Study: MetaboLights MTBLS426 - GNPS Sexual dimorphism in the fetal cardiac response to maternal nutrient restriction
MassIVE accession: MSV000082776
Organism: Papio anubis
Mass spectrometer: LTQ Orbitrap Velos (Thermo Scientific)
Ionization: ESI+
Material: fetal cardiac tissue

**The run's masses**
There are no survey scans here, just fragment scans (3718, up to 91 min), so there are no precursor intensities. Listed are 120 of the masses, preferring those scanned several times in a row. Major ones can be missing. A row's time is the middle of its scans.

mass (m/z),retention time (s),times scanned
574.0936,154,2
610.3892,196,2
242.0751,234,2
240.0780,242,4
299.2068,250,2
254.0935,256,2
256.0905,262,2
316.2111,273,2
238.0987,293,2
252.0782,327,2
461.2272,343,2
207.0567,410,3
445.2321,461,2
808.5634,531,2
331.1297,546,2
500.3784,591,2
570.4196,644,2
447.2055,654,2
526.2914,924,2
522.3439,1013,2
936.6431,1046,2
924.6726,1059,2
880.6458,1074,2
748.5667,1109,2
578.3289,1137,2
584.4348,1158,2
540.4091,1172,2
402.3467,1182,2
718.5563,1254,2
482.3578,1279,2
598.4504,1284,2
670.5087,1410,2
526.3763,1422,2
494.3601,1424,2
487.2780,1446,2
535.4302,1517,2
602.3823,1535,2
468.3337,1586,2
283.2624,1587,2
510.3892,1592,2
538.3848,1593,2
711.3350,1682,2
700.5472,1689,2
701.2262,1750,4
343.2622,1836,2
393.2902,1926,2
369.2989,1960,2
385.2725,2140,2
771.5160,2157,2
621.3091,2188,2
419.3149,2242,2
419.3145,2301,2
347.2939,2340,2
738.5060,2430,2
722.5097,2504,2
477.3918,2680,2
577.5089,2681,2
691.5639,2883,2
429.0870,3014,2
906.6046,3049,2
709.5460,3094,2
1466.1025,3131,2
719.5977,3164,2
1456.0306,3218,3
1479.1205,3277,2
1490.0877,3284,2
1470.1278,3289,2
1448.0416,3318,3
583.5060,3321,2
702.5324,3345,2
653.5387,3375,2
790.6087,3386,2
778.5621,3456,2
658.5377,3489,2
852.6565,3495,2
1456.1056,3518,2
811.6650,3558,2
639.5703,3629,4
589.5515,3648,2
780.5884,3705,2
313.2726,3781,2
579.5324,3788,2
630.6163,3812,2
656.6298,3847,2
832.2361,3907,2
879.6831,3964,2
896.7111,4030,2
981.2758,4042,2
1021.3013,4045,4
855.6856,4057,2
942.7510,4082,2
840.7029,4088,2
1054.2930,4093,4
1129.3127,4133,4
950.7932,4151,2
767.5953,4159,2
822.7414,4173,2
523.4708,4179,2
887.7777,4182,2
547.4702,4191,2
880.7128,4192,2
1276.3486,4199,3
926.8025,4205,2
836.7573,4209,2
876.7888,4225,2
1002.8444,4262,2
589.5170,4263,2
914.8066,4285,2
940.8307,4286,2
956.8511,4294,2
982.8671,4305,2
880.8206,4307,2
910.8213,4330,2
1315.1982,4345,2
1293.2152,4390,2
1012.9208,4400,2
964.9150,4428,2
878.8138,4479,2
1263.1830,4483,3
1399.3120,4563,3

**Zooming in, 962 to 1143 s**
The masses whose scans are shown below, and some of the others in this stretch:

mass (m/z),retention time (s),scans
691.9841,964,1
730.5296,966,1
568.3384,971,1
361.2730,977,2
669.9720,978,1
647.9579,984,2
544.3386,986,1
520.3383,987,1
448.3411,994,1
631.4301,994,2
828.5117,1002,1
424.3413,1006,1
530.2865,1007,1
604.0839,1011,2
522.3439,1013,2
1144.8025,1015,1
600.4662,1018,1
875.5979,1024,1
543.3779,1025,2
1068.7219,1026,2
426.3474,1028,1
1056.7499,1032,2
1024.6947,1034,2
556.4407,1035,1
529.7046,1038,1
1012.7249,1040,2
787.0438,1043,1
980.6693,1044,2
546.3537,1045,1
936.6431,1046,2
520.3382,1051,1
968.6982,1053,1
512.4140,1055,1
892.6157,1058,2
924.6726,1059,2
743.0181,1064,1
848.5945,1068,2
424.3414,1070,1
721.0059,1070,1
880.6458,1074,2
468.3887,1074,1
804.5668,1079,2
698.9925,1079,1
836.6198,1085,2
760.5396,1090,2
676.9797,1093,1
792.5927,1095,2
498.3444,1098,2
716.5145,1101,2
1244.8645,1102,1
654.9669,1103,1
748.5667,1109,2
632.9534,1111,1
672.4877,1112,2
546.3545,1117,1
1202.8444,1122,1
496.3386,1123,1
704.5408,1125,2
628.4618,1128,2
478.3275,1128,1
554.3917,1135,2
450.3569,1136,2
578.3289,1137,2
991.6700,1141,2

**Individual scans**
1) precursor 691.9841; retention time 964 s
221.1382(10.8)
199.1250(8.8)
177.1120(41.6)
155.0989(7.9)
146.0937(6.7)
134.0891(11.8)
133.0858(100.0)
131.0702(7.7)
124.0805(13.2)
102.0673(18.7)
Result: Fragments with one fitting formula: 133.0858 C6H13O3+, 131.0702 C6H11O3+.

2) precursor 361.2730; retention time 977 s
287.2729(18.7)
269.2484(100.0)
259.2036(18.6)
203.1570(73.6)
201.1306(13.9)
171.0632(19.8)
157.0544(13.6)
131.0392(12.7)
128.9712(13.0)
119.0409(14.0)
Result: Ion formula probably C23H37O3+. Much of the strong signal is not assigned to this ion.

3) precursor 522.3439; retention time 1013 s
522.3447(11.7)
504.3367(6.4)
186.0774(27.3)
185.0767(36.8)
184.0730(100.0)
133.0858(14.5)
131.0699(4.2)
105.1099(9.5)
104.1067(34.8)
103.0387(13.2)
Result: Fragments with one fitting formula: 104.1067 C5H14NO+, 103.0387 C4H7O3+.

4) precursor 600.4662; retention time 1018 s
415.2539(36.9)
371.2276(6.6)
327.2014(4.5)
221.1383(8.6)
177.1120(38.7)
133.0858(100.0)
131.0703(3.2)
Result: Likely Polidocanol, CCCCCCCCCCCCOCCOCCOCCOCCOCCOCCOCCOCCOCCO or a close isomer (C30H62O10, [M+NH4]+). Likely class: Organooxygen compounds.
Peaks: 415.2539 = C18H39O10+; 371.2276 = C16H35O9+; 327.2014 = C14H31O8+; 221.1383 = C10H21O5+; 177.1120 = C8H17O4+; 133.0858 = C6H13O3+

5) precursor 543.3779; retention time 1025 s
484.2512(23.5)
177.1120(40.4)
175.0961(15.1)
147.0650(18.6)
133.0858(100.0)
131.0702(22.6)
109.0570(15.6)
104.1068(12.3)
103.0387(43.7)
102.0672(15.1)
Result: Fragments with one fitting formula: 131.0702 C6H11O3+, 104.1068 C5H14NO+, 103.0387 C4H7O3+.

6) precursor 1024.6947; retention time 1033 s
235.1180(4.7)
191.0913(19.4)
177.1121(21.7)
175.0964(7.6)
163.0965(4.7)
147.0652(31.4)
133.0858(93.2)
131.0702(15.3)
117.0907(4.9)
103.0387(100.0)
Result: Fragments with one fitting formula: 133.0858 C6H13O3+, 131.0702 C6H11O3+, 103.0387 C4H7O3+.

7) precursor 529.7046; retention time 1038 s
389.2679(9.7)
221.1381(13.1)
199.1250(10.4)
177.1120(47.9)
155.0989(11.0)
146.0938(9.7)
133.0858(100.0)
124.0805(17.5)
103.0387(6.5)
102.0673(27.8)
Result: Fragments with one fitting formula: 133.0858 C6H13O3+, 103.0387 C4H7O3+.

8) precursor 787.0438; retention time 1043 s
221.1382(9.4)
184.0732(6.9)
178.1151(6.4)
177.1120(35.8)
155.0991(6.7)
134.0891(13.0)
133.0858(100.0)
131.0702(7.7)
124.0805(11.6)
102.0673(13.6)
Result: Fragments with one fitting formula: 133.0858 C6H13O3+, 131.0702 C6H11O3+.

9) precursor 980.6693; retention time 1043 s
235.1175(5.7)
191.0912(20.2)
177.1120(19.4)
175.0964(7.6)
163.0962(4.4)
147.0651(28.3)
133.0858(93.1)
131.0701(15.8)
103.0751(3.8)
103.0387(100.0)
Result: Fragments with one fitting formula: 133.0858 C6H13O3+, 103.0387 C4H7O3+.

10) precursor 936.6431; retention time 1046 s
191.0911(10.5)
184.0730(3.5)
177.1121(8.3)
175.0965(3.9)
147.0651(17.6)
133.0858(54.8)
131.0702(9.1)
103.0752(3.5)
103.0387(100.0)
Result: Fragments with one fitting formula: 133.0858 C6H13O3+, 131.0702 C6H11O3+, 103.0387 C4H7O3+.

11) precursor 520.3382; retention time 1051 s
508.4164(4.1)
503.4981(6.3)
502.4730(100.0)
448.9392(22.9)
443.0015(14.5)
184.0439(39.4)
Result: Ion formula probably C26H51NO7P+. Much of the strong signal is not assigned to this ion.

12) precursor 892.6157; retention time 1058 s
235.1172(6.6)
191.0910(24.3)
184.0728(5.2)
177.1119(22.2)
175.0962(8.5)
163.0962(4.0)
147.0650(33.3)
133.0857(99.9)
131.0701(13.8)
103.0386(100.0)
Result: Ion formula probably C43H90NO17+.
Peaks: 235.1172 = C10H19O6+; 191.0910 = C8H15O5+; 177.1119 = C8H17O4+; 175.0962 = C8H15O4+; 163.0962 = C7H15O4+; 147.0650 = C6H11O4+; 133.0857 = C6H13O3+; 131.0701 = C6H11O3+; 103.0386 = C4H7O3+

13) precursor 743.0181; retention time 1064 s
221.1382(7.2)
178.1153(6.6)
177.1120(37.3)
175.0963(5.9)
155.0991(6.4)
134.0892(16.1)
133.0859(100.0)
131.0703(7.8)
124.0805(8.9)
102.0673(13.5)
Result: Fragments with one fitting formula: 133.0859 C6H13O3+, 131.0703 C6H11O3+.

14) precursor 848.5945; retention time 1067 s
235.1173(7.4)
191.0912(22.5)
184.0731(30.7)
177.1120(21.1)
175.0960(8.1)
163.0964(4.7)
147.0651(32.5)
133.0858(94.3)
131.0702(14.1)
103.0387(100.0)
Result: Fragments with one fitting formula: 133.0858 C6H13O3+, 131.0702 C6H11O3+, 103.0387 C4H7O3+.

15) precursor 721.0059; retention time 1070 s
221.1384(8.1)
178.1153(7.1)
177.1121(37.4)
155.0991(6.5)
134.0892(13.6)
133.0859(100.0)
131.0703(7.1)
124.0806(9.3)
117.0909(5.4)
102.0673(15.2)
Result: Fragments with one fitting formula: 133.0859 C6H13O3+, 131.0703 C6H11O3+.

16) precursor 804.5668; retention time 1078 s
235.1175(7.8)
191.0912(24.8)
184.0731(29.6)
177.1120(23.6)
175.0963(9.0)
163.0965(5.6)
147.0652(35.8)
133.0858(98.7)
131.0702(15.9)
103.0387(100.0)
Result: C39H82NO15+; most likely C39H78O15 as [M+NH4]+. No structure assigned. This scan alone may not settle the call.
Possible structures for C39H78O15 [M+NH4]+ (probability): CCCCCCCCCCCCCOCCOCCOCCOCCOCCOCCOCCOCCOCCOCCOCCOCCOCC(=O)O 0.08; CCCCCCCCCOCCOCCOCCOCCOCCOCCOCCOCCOCCOCCOCCOCCOCC(=O)OC(C)(C)C (in silico) 0.03; not listed 0.89
Peaks: 235.1175 = C10H19O6+; 191.0912 = C8H15O5+; 177.1120 = C8H17O4+; 175.0963 = C8H15O4+; 163.0965 = C7H15O4+; 147.0652 = C6H11O4+; 133.0858 = C6H13O3+; 131.0702 = C6H11O3+; 103.0387 = C4H7O3+

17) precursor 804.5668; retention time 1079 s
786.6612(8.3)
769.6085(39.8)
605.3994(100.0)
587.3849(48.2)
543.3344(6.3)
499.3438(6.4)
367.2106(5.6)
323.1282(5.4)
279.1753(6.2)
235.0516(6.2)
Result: Ion formula probably C39H82NO15+. This scan alone may not settle the call.

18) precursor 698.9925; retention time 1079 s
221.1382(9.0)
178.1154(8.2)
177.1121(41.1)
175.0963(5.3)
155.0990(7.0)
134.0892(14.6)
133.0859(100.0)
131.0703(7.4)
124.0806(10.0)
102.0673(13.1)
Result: Fragments with one fitting formula: 133.0859 C6H13O3+, 131.0703 C6H11O3+.

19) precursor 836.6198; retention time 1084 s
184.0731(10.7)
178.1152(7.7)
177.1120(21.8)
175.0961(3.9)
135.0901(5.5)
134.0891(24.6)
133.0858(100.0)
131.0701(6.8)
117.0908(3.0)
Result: Ion formula probably C41H88NO15+. The selected precursor is its M+2 isotope peak.

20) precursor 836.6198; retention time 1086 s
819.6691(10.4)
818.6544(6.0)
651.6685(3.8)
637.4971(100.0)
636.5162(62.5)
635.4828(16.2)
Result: Ion formula probably C41H88NO15+. The selected precursor is its M+2 isotope peak.

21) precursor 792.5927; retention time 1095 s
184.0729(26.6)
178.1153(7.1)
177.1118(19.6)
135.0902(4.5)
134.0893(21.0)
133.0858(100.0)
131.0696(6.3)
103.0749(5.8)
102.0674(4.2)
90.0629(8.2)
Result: Ion formula probably C39H84NO14+. The selected precursor is its M+2 isotope peak.

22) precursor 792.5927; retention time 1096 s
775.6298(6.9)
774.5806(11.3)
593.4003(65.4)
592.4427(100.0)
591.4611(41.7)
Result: Ion formula probably C39H84NO14+. The selected precursor is its M+2 isotope peak.

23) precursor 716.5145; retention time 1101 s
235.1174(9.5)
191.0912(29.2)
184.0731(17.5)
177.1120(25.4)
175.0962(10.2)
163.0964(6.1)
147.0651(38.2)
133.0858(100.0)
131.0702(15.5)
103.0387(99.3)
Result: C35H74NO13+; most likely C35H70O13 as [M+NH4]+. No structure assigned. Likely class: Carboxylic acids and derivatives.
Possible structures for C35H70O13 [M+NH4]+ (probability): CCCCCCCCCCCCCOCCOCCOCCOCCOCCOCCOCCOCCOCCOCCOCC(=O)O 0.29; CCCCCCCCCCCCCOC(=O)COCCOCCOCCOCCOCCOCCOCCOCCOCCOCCO (in silico) 0.04; CCCCCCCCCOCCOCCOCCOCCOCCOCCOCCOCCOCCOCCOCC(=O)OC(C)(C)C (in silico) 0.03; not listed 0.64
Peaks: 235.1174 = C10H19O6+; 191.0912 = C8H15O5+; 177.1120 = C8H17O4+; 175.0962 = C8H15O4+; 163.0964 = C7H15O4+; 147.0651 = C6H11O4+; 133.0858 = C6H13O3+; 131.0702 = C6H11O3+; 103.0387 = C4H7O3+

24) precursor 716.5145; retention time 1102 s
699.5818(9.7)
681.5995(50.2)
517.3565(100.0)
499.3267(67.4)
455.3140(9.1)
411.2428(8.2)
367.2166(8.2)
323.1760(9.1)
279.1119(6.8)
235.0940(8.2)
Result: Composition C35H74NO13+; not identified further. This scan alone may not settle the call. Much of the strong signal is not assigned to this ion.

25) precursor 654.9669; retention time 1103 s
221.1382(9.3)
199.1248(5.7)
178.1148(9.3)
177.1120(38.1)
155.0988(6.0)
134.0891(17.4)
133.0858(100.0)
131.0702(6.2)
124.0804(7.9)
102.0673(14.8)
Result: Fragments with one fitting formula: 133.0858 C6H13O3+, 131.0702 C6H11O3+.

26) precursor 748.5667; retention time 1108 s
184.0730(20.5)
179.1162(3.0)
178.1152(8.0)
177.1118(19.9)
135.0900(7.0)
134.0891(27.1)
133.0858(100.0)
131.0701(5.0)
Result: Ion formula probably C37H80NO13+. The selected precursor is its M+2 isotope peak.

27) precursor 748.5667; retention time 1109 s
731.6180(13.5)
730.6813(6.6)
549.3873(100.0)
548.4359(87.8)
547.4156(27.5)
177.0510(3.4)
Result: Ion formula probably C37H80NO13+. The selected precursor is its M+2 isotope peak.

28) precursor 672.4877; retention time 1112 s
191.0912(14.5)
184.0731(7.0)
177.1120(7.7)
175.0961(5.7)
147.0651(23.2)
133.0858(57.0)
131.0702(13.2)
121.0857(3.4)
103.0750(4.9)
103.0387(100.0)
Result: C33H70NO12+; most likely C33H66O12 as [M+NH4]+. No structure assigned. Likely class: Carboxylic acids and derivatives.
Possible structures for C33H66O12 [M+NH4]+ (probability): CCCCCCCCCCCCCOCCOCCOCCOCCOCCOCCOCCOCCOCCOCC(=O)O 0.20; CCCCCCCCCCCCCOC(=O)COCCOCCOCCOCCOCCOCCOCCOCCOCCO (in silico) 0.04; not listed 0.76
Peaks: 191.0912 = C8H15O5+; 177.1120 = C8H17O4+; 175.0961 = C8H15O4+; 147.0651 = C6H11O4+; 133.0858 = C6H13O3+; 131.0702 = C6H11O3+; 103.0750 = C5H11O2+; 103.0387 = C4H7O3+

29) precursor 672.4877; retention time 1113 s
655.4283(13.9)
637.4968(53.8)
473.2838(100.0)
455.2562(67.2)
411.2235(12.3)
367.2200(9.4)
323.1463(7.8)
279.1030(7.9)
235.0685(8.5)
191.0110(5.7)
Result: Composition C33H70NO12+; not identified further. This scan alone may not settle the call. Much of the strong signal is not assigned to this ion.

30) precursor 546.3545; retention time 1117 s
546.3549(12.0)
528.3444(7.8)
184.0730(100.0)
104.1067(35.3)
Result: [M+H]+ of LPC 20:3, C28H52NO7P (rule-based lipid annotation).
Peaks: 546.3549 = C28H53NO7P+ (precursor); 528.3444 = C28H51NO6P+ loss of H2O; 184.0730 = C5H15NO4P+; 104.1067 = C5H14NO+

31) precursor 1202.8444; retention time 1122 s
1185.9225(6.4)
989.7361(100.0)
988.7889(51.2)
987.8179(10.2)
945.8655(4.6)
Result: C62H112N11O12+; most likely C62H111N11O12 as [M+H]+. No structure assigned. Likely class: Peptidomimetics.
Possible structures for C62H111N11O12 [M+H]+ (probability): Isocyclosporin A, CC=CCC(C)C1OC(=O)C(C(C)C)N(C)C(=O)C(CC(C)C)N(C)C(=O)C(CC(C)C)N(C)C(=O)C(C)NC(=O)C(C)NC(=O)C(CC(C)C)N(C)C(=O)C(C(C)C)NC(=O)C(CC(C)C)N(C)C(=O)CN(C)C(=O)C(CC)NC(=O)C1NC 0.07; CC=CCC(C)C(O)C1C(=O)NC(CC)C(=O)N(C)CC(=O)N(C)C(C(C)CC)C(=O)NC(C(C)C)C(=O)N(C)C(CC(C)C)C(=O)NC(C)C(=O)NC(C)C(=O)N(C)C(CC(C)C)C(=O)N(C)C(CC(C)C)C(=O)N(C)C(C(C)C)C(=O)N1C 0.03; not listed 0.90

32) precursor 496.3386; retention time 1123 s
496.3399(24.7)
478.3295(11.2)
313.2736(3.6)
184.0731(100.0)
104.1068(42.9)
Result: lysophosphatidylcholine; LPC 16:0; C24H50NO7P; [M+H]+.
Peaks: 496.3399 = C24H51NO7P+ (precursor); 478.3295 = C24H49NO6P+ loss of H2O; 184.0731 = C5H15NO4P+; 104.1068 = C5H14NO+

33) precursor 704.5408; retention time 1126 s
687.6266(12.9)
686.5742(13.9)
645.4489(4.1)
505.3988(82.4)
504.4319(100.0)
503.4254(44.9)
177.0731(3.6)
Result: Ion formula probably C35H76NO12+. The selected precursor is its M+2 isotope peak.

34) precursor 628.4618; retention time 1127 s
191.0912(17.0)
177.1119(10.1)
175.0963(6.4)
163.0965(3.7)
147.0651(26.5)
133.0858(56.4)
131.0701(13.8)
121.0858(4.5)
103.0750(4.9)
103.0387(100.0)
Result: C31H66NO11+; most likely C31H62O11 as [M+NH4]+. No structure assigned. Likely class: Carboxylic acids and derivatives.
Possible structures for C31H62O11 [M+NH4]+ (probability): CCCCCCCCCCCCCOCCOCCOCCOCCOCCOCCOCCOCCOCC(=O)O 0.11; not listed 0.89
Peaks: 191.0912 = C8H15O5+; 177.1119 = C8H17O4+; 175.0963 = C8H15O4+; 147.0651 = C6H11O4+; 133.0858 = C6H13O3+; 131.0701 = C6H11O3+; 121.0858 = C5H13O3+; 103.0750 = C5H11O2+; 103.0387 = C4H7O3+

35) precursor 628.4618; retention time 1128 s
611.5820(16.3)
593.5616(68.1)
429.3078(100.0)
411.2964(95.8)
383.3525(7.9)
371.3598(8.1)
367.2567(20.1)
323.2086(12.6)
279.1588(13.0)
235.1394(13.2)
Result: Composition C31H66NO11+; not identified further. This scan alone may not settle the call.

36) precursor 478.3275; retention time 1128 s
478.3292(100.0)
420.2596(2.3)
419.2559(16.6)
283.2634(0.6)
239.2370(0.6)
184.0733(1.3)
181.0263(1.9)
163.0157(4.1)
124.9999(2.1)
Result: Composition C24H49NO6P+; not identified further. Likely class: Glycerophospholipids.
Peaks: 478.3292 = C24H49NO6P+ (precursor); 419.2559 = C21H40O6P+ loss of C3H9N; 184.0733 = C5H15NO4P+; 181.0263 = C5H10O5P+; 163.0157 = C5H8O4P+; 124.9999 = C2H6O4P+

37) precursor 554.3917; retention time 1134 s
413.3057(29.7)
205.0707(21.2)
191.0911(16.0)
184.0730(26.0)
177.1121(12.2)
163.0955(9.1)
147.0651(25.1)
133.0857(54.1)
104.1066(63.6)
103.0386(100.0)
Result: Fragments with one fitting formula: 104.1066 C5H14NO+, 103.0386 C4H7O3+.

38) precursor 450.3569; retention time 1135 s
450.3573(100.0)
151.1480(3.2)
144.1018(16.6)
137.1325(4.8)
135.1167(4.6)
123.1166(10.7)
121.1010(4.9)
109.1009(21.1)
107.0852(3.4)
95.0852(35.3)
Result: Composition C27H48NO4+; not identified further.
Peaks: 450.3573 = C27H48NO4+ (precursor); 151.1480 = C11H19+; 144.1018 = C7H14NO2+; 137.1325 = C10H17+; 135.1167 = C10H15+; 123.1166 = C9H15+; 121.1010 = C9H13+; 109.1009 = C8H13+; 107.0852 = C8H11+; 95.0852 = C7H11+

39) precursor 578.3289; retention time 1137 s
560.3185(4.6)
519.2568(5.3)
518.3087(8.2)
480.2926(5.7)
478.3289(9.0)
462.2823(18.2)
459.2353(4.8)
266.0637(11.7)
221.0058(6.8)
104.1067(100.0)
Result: Candidate ion formulas, none certain: C29H49NNaO9+, score 0.08. Fragments with one fitting formula: 104.1067 C5H14NO+.

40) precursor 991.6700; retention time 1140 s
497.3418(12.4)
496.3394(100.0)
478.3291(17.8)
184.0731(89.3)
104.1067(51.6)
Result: Composition C48H101N2O14P2+; not identified further. Likely class: Glycerophospholipids.
Peaks: 184.0731 = C5H15NO4P+; 104.1067 = C5H14NO+

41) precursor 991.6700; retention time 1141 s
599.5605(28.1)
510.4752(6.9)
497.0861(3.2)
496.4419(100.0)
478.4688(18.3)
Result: Composition C48H101N2O14P2+; not identified further. This scan alone may not settle the call.

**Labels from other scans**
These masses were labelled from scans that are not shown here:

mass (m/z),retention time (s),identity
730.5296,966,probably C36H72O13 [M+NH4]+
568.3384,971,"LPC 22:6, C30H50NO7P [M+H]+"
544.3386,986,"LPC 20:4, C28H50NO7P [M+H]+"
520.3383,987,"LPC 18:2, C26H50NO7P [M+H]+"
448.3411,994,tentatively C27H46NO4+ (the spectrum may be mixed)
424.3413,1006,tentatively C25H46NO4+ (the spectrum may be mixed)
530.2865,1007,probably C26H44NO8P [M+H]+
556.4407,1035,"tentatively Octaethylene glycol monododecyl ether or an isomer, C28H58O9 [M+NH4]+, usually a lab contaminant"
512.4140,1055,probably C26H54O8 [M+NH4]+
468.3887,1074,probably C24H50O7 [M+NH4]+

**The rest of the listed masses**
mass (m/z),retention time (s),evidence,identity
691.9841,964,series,"likely an ethoxylated polymer, one of a series 44.026 Da apart in neutral mass"
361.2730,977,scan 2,tentatively C23H37O3+ (the spectrum may be mixed)
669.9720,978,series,"likely an ethoxylated polymer, one of a series 44.026 Da apart in neutral mass"
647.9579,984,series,"likely an ethoxylated polymer, one of a series 44.026 Da apart in neutral mass"
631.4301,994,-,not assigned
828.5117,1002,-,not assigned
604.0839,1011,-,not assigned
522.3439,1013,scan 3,not assigned
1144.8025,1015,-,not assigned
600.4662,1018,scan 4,"likely Polidocanol or an isomer, C30H62O10 [M+NH4]+, usually a lab contaminant"
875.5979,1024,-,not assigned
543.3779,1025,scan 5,not assigned
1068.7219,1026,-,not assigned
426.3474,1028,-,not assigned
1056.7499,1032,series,"likely an ethoxylated polymer, one of a series 44.026 Da apart in neutral mass"
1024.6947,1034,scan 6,not assigned
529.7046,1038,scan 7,not assigned
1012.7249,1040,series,"likely an ethoxylated polymer, one of a series 44.026 Da apart in neutral mass"
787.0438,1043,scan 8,not assigned
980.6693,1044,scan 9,not assigned
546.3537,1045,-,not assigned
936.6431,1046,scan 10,not assigned
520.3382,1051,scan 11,tentatively C26H51NO7P+ (the spectrum may be mixed)
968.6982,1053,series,"likely an ethoxylated polymer, one of a series 44.026 Da apart in neutral mass"
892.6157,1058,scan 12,tentatively C43H90NO17+
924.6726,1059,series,"likely an ethoxylated polymer, one of a series 44.026 Da apart in neutral mass"
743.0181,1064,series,"likely an ethoxylated polymer, one of a series 44.026 Da apart in neutral mass"
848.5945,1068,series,"likely an ethoxylated polymer, one of a series 44.026 Da apart in neutral mass"
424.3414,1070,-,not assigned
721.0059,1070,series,"likely an ethoxylated polymer, one of a series 44.026 Da apart in neutral mass"
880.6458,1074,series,"likely an ethoxylated polymer, one of a series 44.026 Da apart in neutral mass"
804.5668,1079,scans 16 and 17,"probably C39H78O15 [M+NH4]+, in a PEG-type series, so probably a contaminant"
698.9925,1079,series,"likely an ethoxylated polymer, one of a series 44.026 Da apart in neutral mass"
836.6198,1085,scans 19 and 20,"perhaps an isotope peak of C41H88NO15+, in a PEG-type series, so probably a contaminant"
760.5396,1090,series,"likely an ethoxylated polymer, one of a series 44.026 Da apart in neutral mass"
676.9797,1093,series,"likely an ethoxylated polymer, one of a series 44.026 Da apart in neutral mass"
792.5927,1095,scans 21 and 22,"perhaps an isotope peak of C39H84NO14+, in a PEG-type series, so probably a contaminant"
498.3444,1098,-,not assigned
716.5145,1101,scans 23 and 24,"probably C35H70O13 [M+NH4]+, in a PEG-type series, so probably a contaminant"
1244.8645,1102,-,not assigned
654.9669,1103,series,"likely an ethoxylated polymer, one of a series 44.026 Da apart in neutral mass"
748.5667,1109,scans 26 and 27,"perhaps an isotope peak of C37H80NO13+, in a PEG-type series, so probably a contaminant"
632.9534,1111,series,"likely an ethoxylated polymer, one of a series 44.026 Da apart in neutral mass"
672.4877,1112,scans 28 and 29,"probably C33H66O12 [M+NH4]+, in a PEG-type series, so probably a contaminant"
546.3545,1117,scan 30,"LPC 20:3, C28H52NO7P [M+H]+"
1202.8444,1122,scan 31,probably C62H111N11O12 [M+H]+
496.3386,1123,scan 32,"LPC 16:0, C24H50NO7P [M+H]+"
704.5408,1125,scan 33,"perhaps an isotope peak of C35H76NO12+, in a PEG-type series, so probably a contaminant"
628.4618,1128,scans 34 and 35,"probably C31H62O11 [M+NH4]+, in a PEG-type series, so probably a contaminant"
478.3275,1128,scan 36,C24H49NO6P+
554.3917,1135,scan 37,not assigned
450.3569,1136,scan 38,C27H48NO4+
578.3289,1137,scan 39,not assigned
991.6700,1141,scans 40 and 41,C48H101N2O14P2+